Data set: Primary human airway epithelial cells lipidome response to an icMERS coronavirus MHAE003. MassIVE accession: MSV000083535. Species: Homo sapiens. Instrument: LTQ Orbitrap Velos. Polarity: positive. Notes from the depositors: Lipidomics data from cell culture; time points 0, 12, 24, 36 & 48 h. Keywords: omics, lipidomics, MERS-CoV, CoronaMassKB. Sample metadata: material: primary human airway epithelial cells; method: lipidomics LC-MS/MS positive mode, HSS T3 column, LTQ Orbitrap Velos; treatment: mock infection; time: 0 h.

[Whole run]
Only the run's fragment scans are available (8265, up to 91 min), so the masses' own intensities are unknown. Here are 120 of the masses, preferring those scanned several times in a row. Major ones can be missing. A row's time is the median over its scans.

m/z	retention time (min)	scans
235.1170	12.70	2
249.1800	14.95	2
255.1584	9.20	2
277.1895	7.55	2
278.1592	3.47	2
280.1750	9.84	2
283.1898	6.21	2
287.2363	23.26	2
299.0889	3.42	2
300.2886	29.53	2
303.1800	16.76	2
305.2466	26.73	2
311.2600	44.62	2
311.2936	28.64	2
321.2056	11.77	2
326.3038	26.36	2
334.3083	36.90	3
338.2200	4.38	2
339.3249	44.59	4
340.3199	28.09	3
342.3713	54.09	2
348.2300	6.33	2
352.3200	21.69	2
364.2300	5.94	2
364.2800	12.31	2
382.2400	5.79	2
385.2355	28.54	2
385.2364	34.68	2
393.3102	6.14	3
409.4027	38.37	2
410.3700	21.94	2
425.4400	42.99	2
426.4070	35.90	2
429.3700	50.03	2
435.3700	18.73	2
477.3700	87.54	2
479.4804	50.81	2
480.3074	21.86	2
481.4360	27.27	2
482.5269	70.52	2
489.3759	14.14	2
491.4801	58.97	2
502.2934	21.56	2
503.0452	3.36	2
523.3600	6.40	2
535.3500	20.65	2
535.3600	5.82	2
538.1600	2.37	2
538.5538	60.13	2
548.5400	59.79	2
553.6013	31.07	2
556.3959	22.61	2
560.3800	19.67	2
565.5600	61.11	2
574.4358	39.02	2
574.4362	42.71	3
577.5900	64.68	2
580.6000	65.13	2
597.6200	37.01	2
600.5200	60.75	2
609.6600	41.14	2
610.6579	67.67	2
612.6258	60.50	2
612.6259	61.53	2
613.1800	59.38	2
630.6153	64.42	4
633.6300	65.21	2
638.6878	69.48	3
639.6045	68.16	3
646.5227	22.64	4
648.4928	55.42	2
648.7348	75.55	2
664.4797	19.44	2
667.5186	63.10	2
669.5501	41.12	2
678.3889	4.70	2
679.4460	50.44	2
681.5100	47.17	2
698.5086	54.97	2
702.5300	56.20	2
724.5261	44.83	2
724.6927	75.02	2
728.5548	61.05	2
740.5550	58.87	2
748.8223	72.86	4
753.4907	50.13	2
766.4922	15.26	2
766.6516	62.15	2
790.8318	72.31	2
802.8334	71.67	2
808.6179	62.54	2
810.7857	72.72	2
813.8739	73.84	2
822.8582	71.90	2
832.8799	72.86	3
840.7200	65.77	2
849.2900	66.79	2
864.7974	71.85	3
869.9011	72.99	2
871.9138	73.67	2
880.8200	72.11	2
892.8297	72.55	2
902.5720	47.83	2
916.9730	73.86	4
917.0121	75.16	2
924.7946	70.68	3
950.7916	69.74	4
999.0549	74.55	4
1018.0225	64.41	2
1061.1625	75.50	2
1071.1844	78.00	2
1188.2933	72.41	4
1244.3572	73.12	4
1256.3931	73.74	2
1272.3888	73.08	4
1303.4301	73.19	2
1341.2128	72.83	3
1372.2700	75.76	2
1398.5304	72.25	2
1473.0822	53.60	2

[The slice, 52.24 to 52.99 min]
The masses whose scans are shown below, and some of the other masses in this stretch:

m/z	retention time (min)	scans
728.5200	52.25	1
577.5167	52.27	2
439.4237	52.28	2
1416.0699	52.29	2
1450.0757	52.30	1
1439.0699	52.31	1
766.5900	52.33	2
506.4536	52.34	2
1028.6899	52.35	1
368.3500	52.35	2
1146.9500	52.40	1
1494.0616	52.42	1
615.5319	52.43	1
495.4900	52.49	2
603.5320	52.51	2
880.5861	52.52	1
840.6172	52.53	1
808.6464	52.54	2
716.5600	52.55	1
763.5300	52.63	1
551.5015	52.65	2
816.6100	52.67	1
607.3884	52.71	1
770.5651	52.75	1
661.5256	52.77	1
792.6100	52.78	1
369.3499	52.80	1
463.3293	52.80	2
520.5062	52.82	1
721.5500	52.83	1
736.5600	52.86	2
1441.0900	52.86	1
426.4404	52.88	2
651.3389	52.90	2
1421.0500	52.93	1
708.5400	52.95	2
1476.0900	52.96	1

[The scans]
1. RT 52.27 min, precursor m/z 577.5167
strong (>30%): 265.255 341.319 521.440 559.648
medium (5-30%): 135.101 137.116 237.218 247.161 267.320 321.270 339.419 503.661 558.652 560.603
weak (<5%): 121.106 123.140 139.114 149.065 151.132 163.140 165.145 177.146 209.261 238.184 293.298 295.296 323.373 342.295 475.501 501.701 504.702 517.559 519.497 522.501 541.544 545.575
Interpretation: Best ion formula, uncertain: C37H69O4+. Much of the strong signal is not assigned to this ion.

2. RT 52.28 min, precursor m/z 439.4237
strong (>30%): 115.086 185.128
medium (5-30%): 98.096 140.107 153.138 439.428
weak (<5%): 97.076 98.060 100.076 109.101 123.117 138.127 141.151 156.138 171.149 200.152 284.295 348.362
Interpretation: Formula candidates: C27H55N2O2+, score 0.77. If right, neutral C27H54N2O2, [M+H]+. If C27H55N2O2+: peaks explained: 185.128 C9H17N2O2+, 153.138 C9H17N2+, 140.107 C8H14NO+, 138.127 C9H16N+, 115.086 C5H11N2O+, 98.096 C6H12N+.

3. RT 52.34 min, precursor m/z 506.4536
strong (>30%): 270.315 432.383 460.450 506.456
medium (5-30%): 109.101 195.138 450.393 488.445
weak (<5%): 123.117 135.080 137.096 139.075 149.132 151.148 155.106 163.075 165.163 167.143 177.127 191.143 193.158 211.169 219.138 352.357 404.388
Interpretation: Ion C32H60NO3+, likely [M+H]+ of C32H59NO3; structure open. (p = 0.99).
Annotated peaks: 109.101 = C8H13+; 149.132 = C11H17+; 193.158 = C13H21O+; 195.138 = C12H19O2+; 270.315 = C18H40N+; 432.383 = C28H50NO2+; 450.393 = C28H52NO3+; 460.450 = C31H58NO+; 488.445 = C32H58NO2+; 506.456 = precursor

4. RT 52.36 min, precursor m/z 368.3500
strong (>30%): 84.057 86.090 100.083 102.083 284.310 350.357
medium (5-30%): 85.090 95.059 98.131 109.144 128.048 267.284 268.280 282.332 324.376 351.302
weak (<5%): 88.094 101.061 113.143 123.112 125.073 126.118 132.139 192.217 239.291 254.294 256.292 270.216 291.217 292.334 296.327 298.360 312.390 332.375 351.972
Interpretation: Composition C23H46NO2+; not identified further. This scan alone may not settle the call. Much of the strong signal is not assigned to this ion.

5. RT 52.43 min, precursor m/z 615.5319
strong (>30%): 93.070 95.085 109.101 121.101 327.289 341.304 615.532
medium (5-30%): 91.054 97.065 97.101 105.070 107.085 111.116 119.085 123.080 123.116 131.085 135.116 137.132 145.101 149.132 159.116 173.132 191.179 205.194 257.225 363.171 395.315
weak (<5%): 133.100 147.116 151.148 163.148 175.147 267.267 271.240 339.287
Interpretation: Best ion formula, uncertain: C40H71O4+. (p = 0.87).
Annotated peaks: 91.054 = C7H7+; 93.070 = C7H9+; 95.085 = C7H11+; 97.065 = C6H9O+; 97.101 = C7H13+; 105.070 = C8H9+; 107.085 = C8H11+; 109.101 = C8H13+; 111.116 = C8H15+; 119.085 = C9H11+; 121.101 = C9H13+; 123.080 = C8H11O+; 123.116 = C9H15+; 131.085 = C10H11+; 133.100 = C10H13+; 135.116 = C10H15+; 137.132 = C10H17+; 145.101 = C11H13+; 149.132 = C11H17+; 159.116 = C12H15+; 173.132 = C13H17+; 191.179 = C14H23+; 205.194 = C15H25+; 257.225 = C19H29+; 267.267 = C18H35O+; 327.289 = C20H39O3+; 339.287 = C21H39O3+; 341.304 = C21H41O3+; 395.315 = C24H43O4+; 615.532 = precursor

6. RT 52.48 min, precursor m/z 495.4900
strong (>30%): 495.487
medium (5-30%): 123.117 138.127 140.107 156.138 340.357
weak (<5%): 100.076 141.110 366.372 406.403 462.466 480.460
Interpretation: Ion C31H63N2O2+, likely [M+H]+ of C31H62N2O2; structure open. (p = 0.92).
Annotated peaks: 100.076 = C5H10NO+; 123.117 = C9H15+; 138.127 = C9H16N+; 140.107 = C8H14NO+; 156.138 = C9H18NO+; 340.357 = C22H46NO+; 366.372 = C24H48NO+; 406.403 = C27H52NO+; 495.487 = precursor
Chance of each structure for C31H62N2O2 [M+H]+: CCCCCCCCCCCCCCCCCCCCCC(=O)NC1CC(C)(C)N(O)C(C)(C)C1 (in silico), p=0.22; none of these, p=0.78

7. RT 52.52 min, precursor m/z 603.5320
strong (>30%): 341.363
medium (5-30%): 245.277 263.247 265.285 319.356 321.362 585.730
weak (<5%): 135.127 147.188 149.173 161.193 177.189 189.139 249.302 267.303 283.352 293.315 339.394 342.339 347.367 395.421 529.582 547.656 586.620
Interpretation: Composition C39H71O4+; not identified further. This scan alone may not settle the call.

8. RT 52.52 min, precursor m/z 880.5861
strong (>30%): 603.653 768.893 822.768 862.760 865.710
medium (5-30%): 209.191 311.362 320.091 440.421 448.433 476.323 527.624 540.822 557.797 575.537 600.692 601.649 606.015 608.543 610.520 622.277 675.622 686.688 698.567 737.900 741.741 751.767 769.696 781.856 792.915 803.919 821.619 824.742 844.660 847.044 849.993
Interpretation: Best ion formula, uncertain: C45H87NO13P+. Much of the strong signal is not assigned to this ion.

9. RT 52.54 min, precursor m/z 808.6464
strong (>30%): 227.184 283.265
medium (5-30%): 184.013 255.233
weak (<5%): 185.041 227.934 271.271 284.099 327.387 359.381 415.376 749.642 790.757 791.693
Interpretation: Composition C44H90NO11+; not identified further. This scan alone may not settle the call.

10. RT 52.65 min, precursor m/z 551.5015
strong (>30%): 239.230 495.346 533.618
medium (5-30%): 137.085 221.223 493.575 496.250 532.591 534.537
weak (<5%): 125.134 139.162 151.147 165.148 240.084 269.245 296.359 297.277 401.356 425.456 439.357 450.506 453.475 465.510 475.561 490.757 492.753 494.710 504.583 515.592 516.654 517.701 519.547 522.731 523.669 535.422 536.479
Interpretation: Composition C35H67O4+; not identified further. This scan alone may not settle the call. Much of the strong signal is not assigned to this ion.

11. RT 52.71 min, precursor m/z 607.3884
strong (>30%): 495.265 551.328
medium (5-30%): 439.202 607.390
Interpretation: Best ion formula, uncertain: C38H56O4P+. (p = 0.70).
Annotated peaks: 439.202 = C26H32O4P+; 495.265 = C30H40O4P+; 551.328 = C34H48O4P+; 607.390 = precursor
Chance of each structure for C38H55O4P [M+H]+: CC(C)(C)c1ccc(OP(=O)(Oc2ccc(C(C)(C)C)cc2C(C)(C)C)Oc2ccc(C(C)(C)C)cc2C(C)(C)C)cc1 (in silico), p=0.14; none of these, p=0.86

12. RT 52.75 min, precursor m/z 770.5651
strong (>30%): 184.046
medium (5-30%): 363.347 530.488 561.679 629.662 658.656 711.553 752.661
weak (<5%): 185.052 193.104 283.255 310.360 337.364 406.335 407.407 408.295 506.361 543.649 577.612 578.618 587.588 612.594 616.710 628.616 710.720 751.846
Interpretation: Best ion formula, uncertain: C43H81NO8P+.

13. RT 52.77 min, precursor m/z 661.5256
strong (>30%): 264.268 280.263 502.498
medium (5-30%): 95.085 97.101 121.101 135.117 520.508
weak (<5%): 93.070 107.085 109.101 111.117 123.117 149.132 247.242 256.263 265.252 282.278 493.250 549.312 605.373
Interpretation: Probably PE-Cer 34:1;O2, C36H73N2O6P, as [M+H]+. (p = 0.83).
Annotated peaks: 93.070 = C7H9+; 95.085 = C7H11+; 97.101 = C7H13+; 121.101 = C9H13+; 135.117 = C10H15+; 256.263 = C16H34NO+; 264.268 = C18H34N+; 280.263 = C18H34NO+; 502.498 = C34H64NO+; 520.508 = C34H66NO2+

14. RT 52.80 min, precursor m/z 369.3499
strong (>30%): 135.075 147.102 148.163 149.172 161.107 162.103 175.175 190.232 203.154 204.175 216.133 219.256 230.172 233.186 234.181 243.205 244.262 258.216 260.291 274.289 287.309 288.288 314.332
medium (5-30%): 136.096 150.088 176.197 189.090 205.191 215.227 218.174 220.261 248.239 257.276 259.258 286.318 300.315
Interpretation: Small ions: 161.107 C10H13N2+, 147.102 C7H15O3+, 136.096 C5H14NO3+.

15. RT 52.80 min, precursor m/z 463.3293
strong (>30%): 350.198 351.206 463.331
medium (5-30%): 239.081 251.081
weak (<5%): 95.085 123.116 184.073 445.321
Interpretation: Tentatively 1,4-bis(octylamino)anthracene-9,10-dione, CCCCCCCCNc1ccc(NCCCCCCCC)c2c1C(=O)c1ccccc1C2=O or a related isomer (C30H42N2O2, [M+H]+). (p = 0.52).
Annotated peaks: 239.081 = C14H11N2O2+; 251.081 = C15H11N2O2+; 350.198 = C22H26N2O2+•; 351.206 = C22H27N2O2+; 463.331 = precursor
Chance of each structure for C30H42N2O2 [M+H]+: 1,4-bis(octylamino)anthracene-9,10-dione, CCCCCCCCNc1ccc(NCCCCCCCC)c2c1C(=O)c1ccccc1C2=O, p=0.26; 1,4-bis(2-ethylhexylamino)anthracene-9,10-dione, CCCCC(CC)CNc1ccc(NCC(CC)CCCC)c2c1C(=O)c1ccccc1C2=O, p=0.26; none of these, p=0.48

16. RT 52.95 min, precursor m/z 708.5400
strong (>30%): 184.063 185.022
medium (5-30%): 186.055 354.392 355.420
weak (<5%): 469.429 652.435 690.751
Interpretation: Best ion formula, uncertain: C38H77NO8P+. What was isolated is the M+2 isotope of that ion.

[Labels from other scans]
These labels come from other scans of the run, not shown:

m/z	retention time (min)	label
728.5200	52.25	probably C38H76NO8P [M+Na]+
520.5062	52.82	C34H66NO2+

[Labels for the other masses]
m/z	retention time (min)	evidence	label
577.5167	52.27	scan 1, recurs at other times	tentatively C37H69O4+ (the spectrum may be mixed) (perhaps background, or a peak's tail)
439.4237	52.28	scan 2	unlabelled
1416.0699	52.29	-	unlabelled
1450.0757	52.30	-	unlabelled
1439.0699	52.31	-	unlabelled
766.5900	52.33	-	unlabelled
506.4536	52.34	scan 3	probably C32H59NO3 [M+H]+
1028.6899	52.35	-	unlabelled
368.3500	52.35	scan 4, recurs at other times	probably C23H46NO2+ (the spectrum may be mixed) (perhaps background, or a peak's tail)
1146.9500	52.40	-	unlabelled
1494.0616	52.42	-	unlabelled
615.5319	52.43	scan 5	tentatively C40H71O4+
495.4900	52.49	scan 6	probably C31H62N2O2 [M+H]+
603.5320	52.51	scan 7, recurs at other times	probably C39H71O4+ (perhaps background, or a peak's tail)
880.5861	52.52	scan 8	tentatively C45H87NO13P+ (the spectrum may be mixed)
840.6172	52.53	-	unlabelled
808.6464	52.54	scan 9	probably C44H90NO11+
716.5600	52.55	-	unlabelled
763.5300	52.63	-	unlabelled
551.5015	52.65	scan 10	probably C35H67O4+ (the spectrum may be mixed)
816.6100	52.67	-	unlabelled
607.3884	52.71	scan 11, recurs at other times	tentatively C38H56O4P+ (perhaps background, or a peak's tail)
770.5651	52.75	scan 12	tentatively C43H81NO8P+
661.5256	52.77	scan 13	likely PE-Cer 34:1;O2, C36H73N2O6P [M+H]+
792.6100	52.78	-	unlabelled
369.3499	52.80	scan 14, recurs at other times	unlabelled (perhaps background, or a peak's tail)
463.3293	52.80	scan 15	tentatively 1,4-bis(octylamino)anthracene-9,10-dione or an isomer, C30H42N2O2 [M+H]+, usually a lab contaminant
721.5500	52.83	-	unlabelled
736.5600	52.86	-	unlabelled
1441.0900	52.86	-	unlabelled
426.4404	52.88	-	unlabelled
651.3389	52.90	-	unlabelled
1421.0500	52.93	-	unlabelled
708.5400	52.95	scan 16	perhaps an isotope peak of C38H77NO8P+
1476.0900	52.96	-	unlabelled